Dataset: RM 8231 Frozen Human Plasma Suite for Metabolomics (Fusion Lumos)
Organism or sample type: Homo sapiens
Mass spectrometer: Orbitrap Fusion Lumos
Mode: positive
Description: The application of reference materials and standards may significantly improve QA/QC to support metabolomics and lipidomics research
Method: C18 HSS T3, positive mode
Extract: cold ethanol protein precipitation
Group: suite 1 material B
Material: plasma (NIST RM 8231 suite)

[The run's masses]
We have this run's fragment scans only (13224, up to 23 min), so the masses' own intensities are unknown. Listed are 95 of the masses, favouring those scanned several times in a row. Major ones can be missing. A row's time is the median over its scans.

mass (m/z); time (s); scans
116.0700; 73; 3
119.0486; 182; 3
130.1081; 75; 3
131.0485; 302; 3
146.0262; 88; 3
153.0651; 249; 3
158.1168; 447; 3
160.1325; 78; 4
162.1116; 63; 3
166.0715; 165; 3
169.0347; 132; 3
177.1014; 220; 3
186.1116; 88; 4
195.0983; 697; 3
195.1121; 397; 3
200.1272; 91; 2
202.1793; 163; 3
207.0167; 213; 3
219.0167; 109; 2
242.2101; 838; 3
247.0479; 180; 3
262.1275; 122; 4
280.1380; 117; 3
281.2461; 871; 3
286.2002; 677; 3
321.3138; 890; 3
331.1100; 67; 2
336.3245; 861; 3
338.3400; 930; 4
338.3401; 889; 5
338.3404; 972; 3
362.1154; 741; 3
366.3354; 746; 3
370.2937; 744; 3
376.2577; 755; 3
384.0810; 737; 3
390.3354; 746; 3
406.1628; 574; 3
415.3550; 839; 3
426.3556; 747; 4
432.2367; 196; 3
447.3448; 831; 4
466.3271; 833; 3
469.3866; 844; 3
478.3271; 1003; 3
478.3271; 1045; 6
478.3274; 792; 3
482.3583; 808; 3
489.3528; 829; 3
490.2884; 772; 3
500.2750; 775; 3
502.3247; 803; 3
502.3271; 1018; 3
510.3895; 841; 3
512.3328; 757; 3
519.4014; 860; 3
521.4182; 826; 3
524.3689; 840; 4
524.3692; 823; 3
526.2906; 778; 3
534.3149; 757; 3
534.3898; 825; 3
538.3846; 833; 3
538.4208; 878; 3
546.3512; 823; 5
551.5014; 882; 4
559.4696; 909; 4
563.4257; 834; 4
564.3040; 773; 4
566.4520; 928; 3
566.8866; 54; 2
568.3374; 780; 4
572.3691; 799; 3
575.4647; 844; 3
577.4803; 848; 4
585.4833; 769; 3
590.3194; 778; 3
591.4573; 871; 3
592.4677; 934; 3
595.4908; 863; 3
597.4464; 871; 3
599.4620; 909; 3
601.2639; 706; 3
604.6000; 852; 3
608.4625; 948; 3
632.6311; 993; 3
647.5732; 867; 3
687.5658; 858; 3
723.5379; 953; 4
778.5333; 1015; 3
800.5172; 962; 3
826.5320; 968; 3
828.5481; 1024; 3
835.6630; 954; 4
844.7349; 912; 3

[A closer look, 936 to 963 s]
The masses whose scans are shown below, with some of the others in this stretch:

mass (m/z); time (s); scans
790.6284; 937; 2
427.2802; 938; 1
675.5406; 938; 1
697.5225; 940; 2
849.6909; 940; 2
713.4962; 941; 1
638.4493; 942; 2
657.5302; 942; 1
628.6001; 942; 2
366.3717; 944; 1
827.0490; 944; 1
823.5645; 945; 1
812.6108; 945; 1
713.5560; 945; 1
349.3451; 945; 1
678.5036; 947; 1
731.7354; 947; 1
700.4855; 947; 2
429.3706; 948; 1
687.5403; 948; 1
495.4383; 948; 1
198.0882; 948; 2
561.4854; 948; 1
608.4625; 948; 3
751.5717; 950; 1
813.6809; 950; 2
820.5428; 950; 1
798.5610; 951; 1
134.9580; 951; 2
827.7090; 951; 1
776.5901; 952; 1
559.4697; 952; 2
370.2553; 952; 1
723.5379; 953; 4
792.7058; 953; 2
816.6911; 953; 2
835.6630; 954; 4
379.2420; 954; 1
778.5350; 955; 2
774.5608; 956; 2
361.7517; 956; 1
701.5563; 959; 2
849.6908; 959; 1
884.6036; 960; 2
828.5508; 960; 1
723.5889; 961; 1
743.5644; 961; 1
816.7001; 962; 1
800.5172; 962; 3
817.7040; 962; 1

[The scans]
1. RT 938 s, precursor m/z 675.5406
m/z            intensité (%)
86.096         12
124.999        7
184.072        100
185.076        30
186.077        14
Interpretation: Fragments are those of a sphingomyelin. Mass fits SM 32:1;O2, C37H75N2O6P, as [M+H]+.
Fragment ions:
- 184.072 = C5H15NO4P+
- 124.999 = C2H6O4P+
- 86.096 = C5H12N+

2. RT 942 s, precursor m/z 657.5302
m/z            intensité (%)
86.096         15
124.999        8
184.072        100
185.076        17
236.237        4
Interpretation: Comes out with scan 1, and together they fit one molecule, C37H75N2O6P, as [M+H]+ there and [M+H-H2O]+ here. So this ion is probably C37H74N2O5P+.
Fragment ions:
- 184.072 = C5H15NO4P+
- 124.999 = C2H6O4P+
- 86.096 = C5H12N+

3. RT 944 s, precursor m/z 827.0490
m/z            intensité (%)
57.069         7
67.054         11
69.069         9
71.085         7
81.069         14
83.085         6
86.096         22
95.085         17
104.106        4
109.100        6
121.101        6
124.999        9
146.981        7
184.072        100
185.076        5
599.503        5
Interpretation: Low-mass fragments fit 121.101 C9H13+, 109.100 C8H13+, 95.085 C7H11+, 86.096 C5H12N+, 83.085 C6H11+, 81.069 C6H9+, 71.085 C5H11+, 69.069 C5H9+, 67.054 C5H7+, 57.069 C4H9+. Formula: undetermined. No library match.

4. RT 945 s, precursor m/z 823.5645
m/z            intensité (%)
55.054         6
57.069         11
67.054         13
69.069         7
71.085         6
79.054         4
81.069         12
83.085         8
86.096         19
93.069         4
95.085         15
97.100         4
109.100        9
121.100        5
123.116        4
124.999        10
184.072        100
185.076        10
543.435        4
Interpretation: Low-mass fragments fit 109.100 C8H13+, 95.085 C7H11+, 86.096 C5H12N+, 83.085 C6H11+, 81.069 C6H9+, 71.085 C5H11+, 69.069 C5H9+, 67.054 C5H7+, 57.069 C4H9+, 55.054 C4H7+. Formula: undetermined. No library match.

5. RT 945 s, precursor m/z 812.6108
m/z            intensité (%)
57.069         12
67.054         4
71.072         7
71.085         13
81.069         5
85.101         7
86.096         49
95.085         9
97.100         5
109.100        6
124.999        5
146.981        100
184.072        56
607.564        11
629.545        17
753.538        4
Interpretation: Best ion formula, uncertain: C46H87NO8P+. A better scan would help confirm this. (p = 0.79).
Fragment ions:
- 753.538 = C43H78O8P+
- 629.545 = C41H73O4+
- 607.564 = C42H73NO+•
- 184.072 = C5H15NO4P+
- 124.999 = C2H6O4P+
- 109.100 = C8H13+
- 97.100 = C7H13+
- 95.085 = C7H11+
- 86.096 = C5H12N+
- 85.101 = C6H13+
- 81.069 = C6H9+
- 71.085 = C5H11+
- 67.054 = C5H7+
- 57.069 = C4H9+

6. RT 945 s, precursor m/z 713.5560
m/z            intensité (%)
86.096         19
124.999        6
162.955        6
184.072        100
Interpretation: Best ion formula, uncertain: C40H78N2O6P+. (p = 0.89).
Fragment ions:
- 184.072 = C5H15NO4P+
- 124.999 = C2H6O4P+
- 86.096 = C5H12N+

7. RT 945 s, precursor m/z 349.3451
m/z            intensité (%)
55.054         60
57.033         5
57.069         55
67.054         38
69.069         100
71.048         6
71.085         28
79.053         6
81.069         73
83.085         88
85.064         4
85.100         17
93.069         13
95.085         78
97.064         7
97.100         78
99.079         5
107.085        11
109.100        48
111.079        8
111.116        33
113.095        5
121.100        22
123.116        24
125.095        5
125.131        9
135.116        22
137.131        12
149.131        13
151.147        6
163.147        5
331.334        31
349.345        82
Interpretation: Ion formula C24H45O+; adduct and structure open. (p = 1.00). Likely class: Fatty Acyls.
Fragment ions:
- 349.345 = C24H45O+ precursor
- 331.334 = C24H43+
- 163.147 = C12H19+
- 151.147 = C11H19+
- 149.131 = C11H17+
- 137.131 = C10H17+
- 135.116 = C10H15+
- 125.131 = C9H17+
- 125.095 = C8H13O+
- 123.116 = C9H15+
- 121.100 = C9H13+
- 113.095 = C7H13O+
- 111.116 = C8H15+
- 111.079 = C7H11O+
- 109.100 = C8H13+
- 107.085 = C8H11+
- 99.079 = C6H11O+
- 97.100 = C7H13+
- 97.064 = C6H9O+
- 95.085 = C7H11+
- 93.069 = C7H9+
- 85.100 = C6H13+
- 85.064 = C5H9O+
- 83.085 = C6H11+
- 81.069 = C6H9+
- 79.053 = C6H7+
- 71.085 = C5H11+
- 71.048 = C4H7O+
- 69.069 = C5H9+
- 67.054 = C5H7+
- 57.069 = C4H9+
- 57.033 = C3H5O+
- 55.054 = C4H7+

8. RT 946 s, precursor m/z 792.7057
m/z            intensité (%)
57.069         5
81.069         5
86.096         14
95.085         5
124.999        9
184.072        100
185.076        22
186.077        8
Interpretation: Low-mass fragments fit 86.096 C5H12N+, 81.069 C6H9+, 57.069 C4H9+. Formula: undetermined. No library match.

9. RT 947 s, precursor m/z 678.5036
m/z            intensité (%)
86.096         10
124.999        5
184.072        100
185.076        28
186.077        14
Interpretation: PC 28:0, C36H72NO8P, [M+H]+; phosphatidylcholine by its class-specific fragments.
Fragment ions:
- 184.072 = C5H15NO4P+
- 124.999 = C2H6O4P+
- 86.096 = C5H12N+

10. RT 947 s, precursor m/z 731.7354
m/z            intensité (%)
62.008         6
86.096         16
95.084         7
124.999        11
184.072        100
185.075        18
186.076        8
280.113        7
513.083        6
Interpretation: Low-mass fragments fit 95.084 C7H11+, 86.096 C5H12N+. Formula: undetermined. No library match.

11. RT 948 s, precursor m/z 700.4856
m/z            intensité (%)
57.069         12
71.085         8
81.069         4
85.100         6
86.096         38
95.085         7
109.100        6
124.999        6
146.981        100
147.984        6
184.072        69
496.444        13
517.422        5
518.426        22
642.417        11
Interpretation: Elutes with scan 9, and together they fit one molecule, C36H72NO8P, as [M+H]+ there and [M+Na]+ here. Probably PC 28:0, C36H72NO8P, as [M+Na]+. (p = 0.86).
Fragment ions:
- 517.422 = C33H57O4+
- 146.981 = C2H5NaO4P+
- 109.100 = C8H13+
- 95.085 = C7H11+
- 86.096 = C5H12N+
- 85.100 = C6H13+
- 81.069 = C6H9+
- 71.085 = C5H11+
- 57.069 = C4H9+

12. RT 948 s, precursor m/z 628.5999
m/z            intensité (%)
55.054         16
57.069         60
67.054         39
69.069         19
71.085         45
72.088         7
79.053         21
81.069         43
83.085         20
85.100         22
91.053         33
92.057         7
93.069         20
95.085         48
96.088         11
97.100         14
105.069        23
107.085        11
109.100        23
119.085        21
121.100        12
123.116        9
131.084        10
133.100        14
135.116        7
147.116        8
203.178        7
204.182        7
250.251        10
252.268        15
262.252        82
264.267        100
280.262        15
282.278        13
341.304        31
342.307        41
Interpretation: Lipid: Cer 42:3;O2 (C42H79NO3, [M+H-H2O]+).
Fragment ions:
- 341.304 = C24H39N+•
- 282.278 = C18H36NO+
- 280.262 = C18H34NO+
- 264.267 = C18H34N+
- 262.252 = C18H32N+
- 250.251 = C17H32N+
- 203.178 = C15H23+
- 147.116 = C11H15+
- 135.116 = C10H15+
- 133.100 = C10H13+
- 131.084 = C10H11+
- 123.116 = C9H15+
- 121.100 = C9H13+
- 119.085 = C9H11+
- 109.100 = C8H13+
- 107.085 = C8H11+
- 105.069 = C8H9+
- 97.100 = C7H13+
- 95.085 = C7H11+
- 93.069 = C7H9+
- 91.053 = C7H7+
- 85.100 = C6H13+
- 83.085 = C6H11+
- 81.069 = C6H9+
- 79.053 = C6H7+
- 71.085 = C5H11+
- 69.069 = C5H9+
- 67.054 = C5H7+
- 57.069 = C4H9+
- 55.054 = C4H7+

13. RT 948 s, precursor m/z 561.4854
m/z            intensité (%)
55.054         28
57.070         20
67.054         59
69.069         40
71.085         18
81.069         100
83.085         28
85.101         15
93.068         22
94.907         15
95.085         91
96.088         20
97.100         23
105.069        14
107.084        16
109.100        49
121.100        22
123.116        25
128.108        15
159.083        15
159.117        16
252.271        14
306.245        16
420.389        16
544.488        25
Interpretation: Ion formula C36H65O4+; adduct and structure open. (p = 0.99).
Fragment ions:
- 123.116 = C9H15+
- 121.100 = C9H13+
- 109.100 = C8H13+
- 107.084 = C8H11+
- 105.069 = C8H9+
- 97.100 = C7H13+
- 95.085 = C7H11+
- 93.068 = C7H9+
- 85.101 = C6H13+
- 83.085 = C6H11+
- 81.069 = C6H9+
- 71.085 = C5H11+
- 69.069 = C5H9+
- 67.054 = C5H7+
- 57.070 = C4H9+
- 55.054 = C4H7+

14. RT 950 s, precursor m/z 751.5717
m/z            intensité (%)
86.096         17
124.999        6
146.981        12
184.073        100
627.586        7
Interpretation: Probably SM 38:5;O2, C43H79N2O6P, as [M+H]+. (p = 0.83).
Fragment ions:
- 184.073 = C5H15NO4P+
- 124.999 = C2H6O4P+
- 86.096 = C5H12N+

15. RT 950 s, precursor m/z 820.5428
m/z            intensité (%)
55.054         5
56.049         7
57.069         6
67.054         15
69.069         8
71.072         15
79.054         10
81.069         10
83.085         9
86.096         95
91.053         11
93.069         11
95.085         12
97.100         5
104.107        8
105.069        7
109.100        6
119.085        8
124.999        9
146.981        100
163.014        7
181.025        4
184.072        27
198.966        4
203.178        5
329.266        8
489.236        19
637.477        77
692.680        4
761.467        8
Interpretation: Likely formula C44H80NO9P ([M+Na]+, ion C44H80NNaO9P+). (p = 0.72).
Fragment ions:
- 761.467 = C41H71NaO9P+
- 329.266 = C19H37O4+
- 203.178 = C15H23+
- 146.981 = C2H5NaO4P+
- 119.085 = C9H11+
- 109.100 = C8H13+
- 105.069 = C8H9+
- 104.107 = C5H14NO+
- 97.100 = C7H13+
- 95.085 = C7H11+
- 93.069 = C7H9+
- 91.053 = C7H7+
- 86.096 = C5H12N+
- 83.085 = C6H11+
- 81.069 = C6H9+
- 79.054 = C6H7+
- 69.069 = C5H9+
- 67.054 = C5H7+
- 57.069 = C4H9+
- 56.049 = C3H6N+
- 55.054 = C4H7+

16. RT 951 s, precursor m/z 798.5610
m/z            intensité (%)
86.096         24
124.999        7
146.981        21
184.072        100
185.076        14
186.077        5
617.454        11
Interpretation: Comes out with scan 15, and the two masses fit one molecule, C44H80NO9P, as [M+Na]+ there and [M+H]+ here. Probably PC 36:4;O, C44H80NO9P, as [M+H]+. A better scan would help confirm this. (p = 0.89).
Fragment ions:
- 617.454 = C37H64NO4P+•
- 184.072 = C5H15NO4P+
- 124.999 = C2H6O4P+
- 86.096 = C5H12N+

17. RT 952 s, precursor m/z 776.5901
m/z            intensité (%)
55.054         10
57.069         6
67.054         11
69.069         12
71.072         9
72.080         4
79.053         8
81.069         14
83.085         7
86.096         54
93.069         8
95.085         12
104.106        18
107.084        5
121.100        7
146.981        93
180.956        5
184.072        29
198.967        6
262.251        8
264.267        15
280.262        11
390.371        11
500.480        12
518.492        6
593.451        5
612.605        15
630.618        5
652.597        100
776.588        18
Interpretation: Best ion formula, uncertain: C44H84NNaO6P+. This ion alone may not settle the call. (p = 0.82).
Fragment ions:
- 776.588 = C44H84NNaO6P+ precursor
- 652.597 = C42H79NNaO2+
- 612.605 = C42H78NO+
- 500.480 = C34H62NO+
- 390.371 = C26H48NO+
- 280.262 = C18H34NO+
- 264.267 = C18H34N+
- 262.251 = C18H32N+
- 146.981 = C2H5NaO4P+
- 121.100 = C9H13+
- 107.084 = C8H11+
- 104.106 = C5H14NO+
- 95.085 = C7H11+
- 93.069 = C7H9+
- 86.096 = C5H12N+
- 83.085 = C6H11+
- 81.069 = C6H9+
- 79.053 = C6H7+
- 72.080 = C4H10N+
- 69.069 = C5H9+
- 67.054 = C5H7+
- 57.069 = C4H9+
- 55.054 = C4H7+

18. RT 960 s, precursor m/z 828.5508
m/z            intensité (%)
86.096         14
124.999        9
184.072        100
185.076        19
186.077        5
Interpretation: Fragments are those of a phosphatidylcholine. Mass fits PC 40:9, C48H78NO8P, as [M+H]+.
Fragment ions:
- 184.072 = C5H15NO4P+
- 124.999 = C2H6O4P+
- 86.096 = C5H12N+

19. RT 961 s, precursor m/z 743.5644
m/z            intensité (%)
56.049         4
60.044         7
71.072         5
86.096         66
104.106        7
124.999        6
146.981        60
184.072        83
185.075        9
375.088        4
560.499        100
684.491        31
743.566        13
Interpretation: [M+Na]+ of SM 34:0;O3, C39H81N2O7P. (p = 0.94).
Fragment ions:
- 743.566 = C39H81N2NaO7P+ precursor
- 684.491 = C36H72NNaO7P+
- 146.981 = C2H5NaO4P+
- 104.106 = C5H14NO+
- 86.096 = C5H12N+
- 60.044 = C2H6NO+
- 56.049 = C3H6N+

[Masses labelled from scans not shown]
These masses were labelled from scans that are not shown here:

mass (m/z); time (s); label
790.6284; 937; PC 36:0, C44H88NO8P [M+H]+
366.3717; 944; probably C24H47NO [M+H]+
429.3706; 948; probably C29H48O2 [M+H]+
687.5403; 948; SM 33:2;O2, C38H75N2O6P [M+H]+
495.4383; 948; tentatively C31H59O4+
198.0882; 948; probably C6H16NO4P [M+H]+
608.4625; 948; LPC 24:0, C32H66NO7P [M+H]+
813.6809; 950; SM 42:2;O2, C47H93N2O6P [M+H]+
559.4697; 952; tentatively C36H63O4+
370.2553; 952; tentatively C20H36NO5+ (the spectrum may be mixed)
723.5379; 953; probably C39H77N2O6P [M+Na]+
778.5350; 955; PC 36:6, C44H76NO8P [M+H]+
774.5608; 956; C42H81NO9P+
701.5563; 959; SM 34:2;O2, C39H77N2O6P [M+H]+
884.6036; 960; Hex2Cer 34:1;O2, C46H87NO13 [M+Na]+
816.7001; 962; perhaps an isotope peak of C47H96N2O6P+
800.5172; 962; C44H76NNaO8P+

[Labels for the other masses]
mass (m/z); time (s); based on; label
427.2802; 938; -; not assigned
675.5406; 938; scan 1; SM 32:1;O2, C37H75N2O6P [M+H]+
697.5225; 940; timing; probably [M+Na]+ of the molecule that gives 675.5406 (SM 32:1;O2)
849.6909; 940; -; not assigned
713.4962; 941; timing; probably [M+K]+ of the molecule that gives 675.5406 (SM 32:1;O2)
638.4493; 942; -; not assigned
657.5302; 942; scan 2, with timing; probably [M+H-H2O]+ of the molecule that gives 675.5406 (SM 32:1;O2)
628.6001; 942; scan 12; Cer 42:3;O2, C42H79NO3 [M+H-H2O]+
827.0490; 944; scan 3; not assigned
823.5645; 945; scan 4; not assigned
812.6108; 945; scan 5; tentatively C46H87NO8P+
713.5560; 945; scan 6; tentatively C40H78N2O6P+
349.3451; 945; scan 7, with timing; probably [M+H-NH3]+ of the molecule that gives 366.3717 (C24H47NO)
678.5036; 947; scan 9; PC 28:0, C36H72NO8P [M+H]+
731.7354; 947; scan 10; not assigned
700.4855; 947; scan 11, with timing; probably [M+Na]+ of the molecule that gives 678.5036 (PC 28:0)
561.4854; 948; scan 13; C36H65O4+
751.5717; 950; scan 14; likely SM 38:5;O2, C43H79N2O6P [M+H]+
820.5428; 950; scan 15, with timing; probably [M+Na]+ of the molecule that gives 798.5610 (likely PC 36:4;O)
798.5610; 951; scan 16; likely PC 36:4;O, C44H80NO9P [M+H]+
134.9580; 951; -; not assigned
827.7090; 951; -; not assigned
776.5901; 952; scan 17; tentatively C44H84NNaO6P+
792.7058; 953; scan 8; not assigned
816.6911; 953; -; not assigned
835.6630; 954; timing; probably [M+Na]+ of the molecule that gives 813.6809 (SM 42:2;O2)
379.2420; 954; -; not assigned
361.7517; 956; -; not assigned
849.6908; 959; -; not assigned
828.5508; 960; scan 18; PC 40:9, C48H78NO8P [M+H]+
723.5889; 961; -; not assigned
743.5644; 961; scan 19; SM 34:0;O3, C39H81N2O7P [M+Na]+
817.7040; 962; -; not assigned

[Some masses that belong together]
- At 938 s, 4 masses probably come from one molecule, SM 32:1;O2 (C37H75N2O6P): 675.5406 [M+H]+, 697.5225 [M+Na]+, 713.4962 [M+K]+ and 657.5302 [M+H-H2O]+.
- At 944 s, 2 masses probably come from one molecule, C24H47NO: 366.3717 [M+H]+ and 349.3451 [M+H-NH3]+.
- At 947 s, 2 masses probably come from one molecule, PC 28:0 (C36H72NO8P): 678.5036 [M+H]+ and 700.4855 [M+Na]+.
- At 950 s, 2 masses probably come from one molecule, SM 42:2;O2 (C47H93N2O6P): 813.6809 [M+H]+ and 835.6630 [M+Na]+.
- At 951 s, 2 masses probably come from one molecule, likely PC 36:4;O (C44H80NO9P): 798.5610 [M+H]+ and 820.5428 [M+Na]+.